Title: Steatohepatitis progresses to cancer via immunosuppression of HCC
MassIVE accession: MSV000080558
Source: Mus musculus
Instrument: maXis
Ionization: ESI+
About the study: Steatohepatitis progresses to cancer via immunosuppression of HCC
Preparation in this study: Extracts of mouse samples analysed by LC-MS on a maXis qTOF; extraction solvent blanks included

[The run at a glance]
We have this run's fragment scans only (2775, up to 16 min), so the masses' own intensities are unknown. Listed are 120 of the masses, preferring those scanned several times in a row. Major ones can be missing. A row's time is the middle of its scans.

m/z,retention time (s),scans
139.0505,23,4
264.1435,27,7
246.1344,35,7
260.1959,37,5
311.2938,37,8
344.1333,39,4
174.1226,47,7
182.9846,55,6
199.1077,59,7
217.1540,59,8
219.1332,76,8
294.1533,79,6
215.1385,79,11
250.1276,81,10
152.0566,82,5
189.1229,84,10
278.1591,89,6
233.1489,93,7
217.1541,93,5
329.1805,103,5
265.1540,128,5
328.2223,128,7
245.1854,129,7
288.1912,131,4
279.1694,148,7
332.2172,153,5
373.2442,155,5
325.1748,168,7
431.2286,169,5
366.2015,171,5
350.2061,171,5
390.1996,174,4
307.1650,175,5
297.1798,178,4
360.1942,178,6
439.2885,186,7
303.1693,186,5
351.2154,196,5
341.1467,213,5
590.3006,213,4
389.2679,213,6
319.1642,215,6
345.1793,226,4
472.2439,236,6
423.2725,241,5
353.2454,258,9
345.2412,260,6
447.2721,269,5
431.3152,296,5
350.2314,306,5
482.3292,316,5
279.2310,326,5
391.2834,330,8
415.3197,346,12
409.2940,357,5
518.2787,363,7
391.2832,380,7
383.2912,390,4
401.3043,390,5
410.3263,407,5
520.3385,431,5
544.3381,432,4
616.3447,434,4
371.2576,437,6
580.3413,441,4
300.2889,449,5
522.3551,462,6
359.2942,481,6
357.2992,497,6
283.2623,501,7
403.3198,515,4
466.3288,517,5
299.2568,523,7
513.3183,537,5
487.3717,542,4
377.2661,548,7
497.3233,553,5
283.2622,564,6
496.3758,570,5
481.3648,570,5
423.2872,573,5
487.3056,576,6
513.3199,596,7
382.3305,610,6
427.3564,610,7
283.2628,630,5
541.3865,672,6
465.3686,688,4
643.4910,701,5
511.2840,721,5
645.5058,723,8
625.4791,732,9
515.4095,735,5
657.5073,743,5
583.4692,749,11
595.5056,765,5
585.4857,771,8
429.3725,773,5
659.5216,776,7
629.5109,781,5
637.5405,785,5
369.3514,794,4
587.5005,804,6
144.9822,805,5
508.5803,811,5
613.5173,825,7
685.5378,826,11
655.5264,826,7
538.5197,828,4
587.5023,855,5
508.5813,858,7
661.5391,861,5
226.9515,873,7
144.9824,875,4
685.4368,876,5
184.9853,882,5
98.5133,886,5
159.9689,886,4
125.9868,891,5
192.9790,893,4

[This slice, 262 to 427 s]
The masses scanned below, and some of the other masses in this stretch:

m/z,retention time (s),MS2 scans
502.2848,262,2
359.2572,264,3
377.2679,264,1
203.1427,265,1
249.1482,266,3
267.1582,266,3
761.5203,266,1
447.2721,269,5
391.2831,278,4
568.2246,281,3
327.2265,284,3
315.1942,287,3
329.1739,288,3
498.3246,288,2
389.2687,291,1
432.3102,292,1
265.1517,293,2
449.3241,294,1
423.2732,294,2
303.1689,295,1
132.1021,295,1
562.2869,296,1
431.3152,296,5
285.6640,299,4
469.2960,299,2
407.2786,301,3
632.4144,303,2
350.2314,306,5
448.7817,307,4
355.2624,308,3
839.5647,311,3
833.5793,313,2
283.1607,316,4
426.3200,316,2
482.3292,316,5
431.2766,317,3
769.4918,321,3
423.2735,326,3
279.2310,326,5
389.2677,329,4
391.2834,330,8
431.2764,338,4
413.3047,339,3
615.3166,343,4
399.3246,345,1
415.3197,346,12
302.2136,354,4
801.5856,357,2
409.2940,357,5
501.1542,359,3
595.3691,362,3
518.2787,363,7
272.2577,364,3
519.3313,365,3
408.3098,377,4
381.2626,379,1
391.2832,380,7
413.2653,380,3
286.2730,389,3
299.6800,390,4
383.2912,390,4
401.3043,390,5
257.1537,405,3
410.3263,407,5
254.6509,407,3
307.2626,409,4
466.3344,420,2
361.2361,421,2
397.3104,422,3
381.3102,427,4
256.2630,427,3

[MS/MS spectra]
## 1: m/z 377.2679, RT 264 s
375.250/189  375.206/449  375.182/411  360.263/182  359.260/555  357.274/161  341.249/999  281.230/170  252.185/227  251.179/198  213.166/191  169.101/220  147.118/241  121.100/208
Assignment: The ion is C23H37O4+.

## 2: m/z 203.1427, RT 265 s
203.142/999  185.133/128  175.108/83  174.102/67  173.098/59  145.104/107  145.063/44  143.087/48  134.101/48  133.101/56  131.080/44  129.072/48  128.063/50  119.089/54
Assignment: Best ion formula, uncertain: C14H19O+.

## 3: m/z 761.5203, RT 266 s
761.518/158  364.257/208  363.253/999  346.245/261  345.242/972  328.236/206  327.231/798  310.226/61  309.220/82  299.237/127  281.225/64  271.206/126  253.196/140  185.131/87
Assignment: The ion is C44H73O10+. Estimated probability 0.93.
Assigned peaks: m/z 253.196 C19H25+; m/z 271.206 C19H27O+; m/z 281.225 C21H29+; m/z 299.237 C21H31O+; m/z 309.220 C22H29O+; m/z 327.231 C22H31O2+; m/z 345.242 C22H33O3+; m/z 363.253 C22H35O4+; m/z 761.518 C44H73O10+ (precursor)

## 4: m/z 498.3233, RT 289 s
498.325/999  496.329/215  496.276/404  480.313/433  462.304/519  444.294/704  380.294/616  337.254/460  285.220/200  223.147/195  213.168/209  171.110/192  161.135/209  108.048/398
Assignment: The ion is C27H48NO5S+. Estimated probability 0.96. Likely class: Steroids and steroid derivatives.
Possible structures for C27H47NO5S [M+H]+ (probability): 14% CC(CCC(=O)NCCS(C)(=O)=O)C1CCC2C3C(O)CC4CC(O)CCC4(C)C3CCC12C; 11% CC(CCC(=O)NCCS(C)=O)C1CCC2C3C(O)CC4CC(O)CCC4(C)C3CC(O)C12C; 75% something else
Assigned peaks: m/z 108.048 C3H10NOS+; m/z 213.168 C13H25S+; m/z 223.147 C17H19+; m/z 337.254 C24H33O+; m/z 380.294 C26H38NO+; m/z 444.294 C27H42NO2S+ loss of 3 H2O; m/z 462.304 C27H44NO3S+ loss of 2 H2O; m/z 480.313 C27H46NO4S+ loss of H2O; m/z 498.325 C27H48NO5S+ (precursor)

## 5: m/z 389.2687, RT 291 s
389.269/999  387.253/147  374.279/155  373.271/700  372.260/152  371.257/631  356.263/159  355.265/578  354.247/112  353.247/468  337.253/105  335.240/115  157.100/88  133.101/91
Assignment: The ion is C24H37O4+.

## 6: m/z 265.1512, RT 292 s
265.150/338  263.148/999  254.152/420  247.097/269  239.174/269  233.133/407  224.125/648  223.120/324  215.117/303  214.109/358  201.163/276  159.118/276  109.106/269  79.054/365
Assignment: Fragments with one fitting formula: 79.054 C6H7+.

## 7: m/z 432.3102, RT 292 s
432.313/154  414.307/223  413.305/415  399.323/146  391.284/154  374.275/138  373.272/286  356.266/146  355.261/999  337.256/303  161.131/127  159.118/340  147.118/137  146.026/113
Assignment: The ion is C26H42NO4+. A better scan would help confirm this.

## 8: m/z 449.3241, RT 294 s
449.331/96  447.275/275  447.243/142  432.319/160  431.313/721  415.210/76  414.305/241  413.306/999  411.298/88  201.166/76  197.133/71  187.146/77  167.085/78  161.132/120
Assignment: The ion is C27H45O5+.

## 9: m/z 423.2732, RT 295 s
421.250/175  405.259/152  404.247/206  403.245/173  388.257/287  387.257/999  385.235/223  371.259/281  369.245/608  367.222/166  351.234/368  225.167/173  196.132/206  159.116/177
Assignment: The ion is C24H39O6+.

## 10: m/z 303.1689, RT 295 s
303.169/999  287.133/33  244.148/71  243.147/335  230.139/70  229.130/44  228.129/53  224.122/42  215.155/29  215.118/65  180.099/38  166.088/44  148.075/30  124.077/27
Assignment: The ion is C17H23N2O3+. A better scan would help confirm this.

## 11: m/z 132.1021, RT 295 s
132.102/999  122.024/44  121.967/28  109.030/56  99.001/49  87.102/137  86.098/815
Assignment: The ion is C6H14NO2+. A better scan would help confirm this.

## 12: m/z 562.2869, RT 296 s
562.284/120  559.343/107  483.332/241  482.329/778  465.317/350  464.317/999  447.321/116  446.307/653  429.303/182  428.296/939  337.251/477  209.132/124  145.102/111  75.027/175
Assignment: Best ion formula, uncertain: C27H48NO7S2+. Estimated probability 0.51.
Assigned peaks: m/z 75.027 C3H7S+; m/z 145.102 C11H13+; m/z 209.132 C16H17+; m/z 337.251 C24H33O+; m/z 429.303 C24H45O4S+ loss of C3H3NO3S; m/z 482.329 C27H48NO4S+ loss of SO3; m/z 562.284 C27H48NO7S2+ (precursor)

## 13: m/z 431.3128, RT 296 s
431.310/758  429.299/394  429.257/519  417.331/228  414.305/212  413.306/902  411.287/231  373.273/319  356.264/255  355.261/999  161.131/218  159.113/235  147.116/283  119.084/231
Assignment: Not annotated.

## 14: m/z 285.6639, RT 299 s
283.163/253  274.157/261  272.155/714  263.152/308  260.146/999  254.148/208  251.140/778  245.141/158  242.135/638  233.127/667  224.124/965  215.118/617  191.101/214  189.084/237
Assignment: No confident match or formula.

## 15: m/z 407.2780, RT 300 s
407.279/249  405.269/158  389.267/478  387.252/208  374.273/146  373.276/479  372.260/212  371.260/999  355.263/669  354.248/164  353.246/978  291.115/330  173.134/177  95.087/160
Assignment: Best ion formula, uncertain: C24H39O5+.

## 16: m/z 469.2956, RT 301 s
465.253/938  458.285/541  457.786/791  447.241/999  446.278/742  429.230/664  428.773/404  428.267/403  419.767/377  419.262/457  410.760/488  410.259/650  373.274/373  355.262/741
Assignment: No annotation.

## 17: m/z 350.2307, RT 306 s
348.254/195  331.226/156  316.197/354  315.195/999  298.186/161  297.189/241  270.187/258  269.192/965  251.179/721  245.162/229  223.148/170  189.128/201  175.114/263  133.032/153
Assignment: Best ion formula, uncertain: C20H32NO4+.

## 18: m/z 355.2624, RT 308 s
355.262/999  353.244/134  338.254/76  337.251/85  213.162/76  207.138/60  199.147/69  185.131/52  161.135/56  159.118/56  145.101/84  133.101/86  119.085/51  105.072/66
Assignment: The ion is C24H35O2+.

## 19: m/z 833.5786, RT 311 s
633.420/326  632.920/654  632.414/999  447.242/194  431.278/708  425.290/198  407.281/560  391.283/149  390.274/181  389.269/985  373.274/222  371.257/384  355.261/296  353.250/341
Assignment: Unknown.

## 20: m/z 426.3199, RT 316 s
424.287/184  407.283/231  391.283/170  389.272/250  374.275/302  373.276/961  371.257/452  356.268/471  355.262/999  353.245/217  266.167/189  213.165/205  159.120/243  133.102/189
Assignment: Tentatively cholic acid, CC(CCC(=O)O)C1CCC2C3C(O)CC4CC(O)CCC4(C)C3CC(O)C12C or a related isomer (C24H40O5, [M+NH4]+).

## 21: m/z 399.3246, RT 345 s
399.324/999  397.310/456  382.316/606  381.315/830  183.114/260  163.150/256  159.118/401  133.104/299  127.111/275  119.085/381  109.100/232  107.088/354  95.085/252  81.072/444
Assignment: The ion is C27H43O2+.

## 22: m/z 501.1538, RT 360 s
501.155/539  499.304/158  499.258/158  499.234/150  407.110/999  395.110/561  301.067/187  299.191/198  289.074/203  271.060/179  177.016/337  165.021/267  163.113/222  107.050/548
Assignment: Best ion formula, uncertain: C29H25O8+. A better scan would help confirm this.

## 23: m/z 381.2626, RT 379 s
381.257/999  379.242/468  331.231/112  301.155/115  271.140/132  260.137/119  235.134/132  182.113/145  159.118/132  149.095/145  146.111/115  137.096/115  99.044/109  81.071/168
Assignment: Not annotated.

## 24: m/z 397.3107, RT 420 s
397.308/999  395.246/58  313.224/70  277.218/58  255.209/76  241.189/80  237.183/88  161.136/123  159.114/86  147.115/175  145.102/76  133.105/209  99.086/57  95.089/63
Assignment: The ion is C27H41O2+. A better scan would help confirm this.

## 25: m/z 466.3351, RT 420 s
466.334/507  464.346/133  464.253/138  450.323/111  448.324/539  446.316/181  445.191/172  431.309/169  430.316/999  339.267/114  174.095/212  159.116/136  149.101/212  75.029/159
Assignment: C27H48NO3S+; most likely C27H47NO3S as [M+H]+. No structure assigned.

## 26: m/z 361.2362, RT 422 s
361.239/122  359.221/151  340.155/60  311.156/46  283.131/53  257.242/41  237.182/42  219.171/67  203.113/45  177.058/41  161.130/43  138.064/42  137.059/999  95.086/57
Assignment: C22H33O4+; most likely C22H32O4 as [M+H]+. No structure assigned. Estimated probability 0.79.
Assigned peaks: m/z 95.086 C7H11+; m/z 137.059 C8H9O2+; m/z 361.239 C22H33O4+ (precursor)

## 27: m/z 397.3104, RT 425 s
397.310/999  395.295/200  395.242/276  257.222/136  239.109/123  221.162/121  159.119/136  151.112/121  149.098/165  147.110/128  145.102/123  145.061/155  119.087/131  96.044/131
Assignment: Best ion formula, uncertain: C27H41O2+. A better scan would help confirm this.

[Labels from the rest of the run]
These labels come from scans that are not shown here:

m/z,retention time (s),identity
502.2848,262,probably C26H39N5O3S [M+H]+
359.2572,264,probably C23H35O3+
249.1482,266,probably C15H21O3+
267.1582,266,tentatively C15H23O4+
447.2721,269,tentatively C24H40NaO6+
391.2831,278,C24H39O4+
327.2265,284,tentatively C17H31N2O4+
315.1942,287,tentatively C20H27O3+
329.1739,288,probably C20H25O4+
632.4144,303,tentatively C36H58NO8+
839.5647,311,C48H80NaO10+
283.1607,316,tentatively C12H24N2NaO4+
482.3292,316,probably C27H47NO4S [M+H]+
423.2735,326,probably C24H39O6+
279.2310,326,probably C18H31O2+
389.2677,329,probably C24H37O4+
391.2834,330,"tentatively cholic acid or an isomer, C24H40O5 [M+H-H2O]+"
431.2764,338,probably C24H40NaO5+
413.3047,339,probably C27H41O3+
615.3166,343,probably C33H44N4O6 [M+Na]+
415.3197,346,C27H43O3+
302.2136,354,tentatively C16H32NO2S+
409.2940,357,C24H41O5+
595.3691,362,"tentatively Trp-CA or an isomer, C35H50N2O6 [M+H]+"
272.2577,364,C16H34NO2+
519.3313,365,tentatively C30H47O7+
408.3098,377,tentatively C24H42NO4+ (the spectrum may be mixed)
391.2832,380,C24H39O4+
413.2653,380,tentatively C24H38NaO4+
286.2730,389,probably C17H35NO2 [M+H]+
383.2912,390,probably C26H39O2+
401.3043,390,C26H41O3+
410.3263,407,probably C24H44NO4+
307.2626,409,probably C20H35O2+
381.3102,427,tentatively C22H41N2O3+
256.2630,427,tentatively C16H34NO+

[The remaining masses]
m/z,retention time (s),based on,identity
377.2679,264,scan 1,probably C23H37O4+
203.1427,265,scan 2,tentatively C14H19O+
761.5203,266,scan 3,C44H73O10+
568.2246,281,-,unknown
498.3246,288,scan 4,C27H48NO5S+
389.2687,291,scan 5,probably C24H37O4+
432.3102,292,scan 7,probably C26H42NO4+
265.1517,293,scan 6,unknown
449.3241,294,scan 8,probably C27H45O5+
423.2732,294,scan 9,probably C24H39O6+
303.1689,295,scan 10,probably C17H23N2O3+
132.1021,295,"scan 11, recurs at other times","probably C6H14NO2+ (perhaps background, or a peak's tail)"
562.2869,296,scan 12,tentatively C27H48NO7S2+
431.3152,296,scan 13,unknown
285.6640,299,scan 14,unknown
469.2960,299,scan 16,unknown
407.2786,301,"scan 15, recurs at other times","tentatively C24H39O5+ (perhaps background, or a peak's tail)"
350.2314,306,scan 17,tentatively C20H32NO4+
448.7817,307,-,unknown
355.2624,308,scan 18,probably C24H35O2+
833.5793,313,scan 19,unknown
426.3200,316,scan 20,"tentatively cholic acid or an isomer, C24H40O5 [M+NH4]+"
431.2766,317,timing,probably [M+Na]+ of the molecule that gives 426.3200 (tentatively cholic acid or an isomer)
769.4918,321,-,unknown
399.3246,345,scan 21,probably C27H43O2+
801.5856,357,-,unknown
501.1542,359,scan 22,tentatively C29H25O8+
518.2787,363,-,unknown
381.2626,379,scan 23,unknown
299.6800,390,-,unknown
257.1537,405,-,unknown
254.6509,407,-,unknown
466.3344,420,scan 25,probably C27H47NO3S [M+H]+
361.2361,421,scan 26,probably C22H32O4 [M+H]+
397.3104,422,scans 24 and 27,probably C27H41O2+

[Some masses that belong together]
- At 316 s, 2 masses probably come from one molecule, tentatively cholic acid or an isomer (C24H40O5): 426.3200 [M+NH4]+ and 431.2766 [M+Na]+.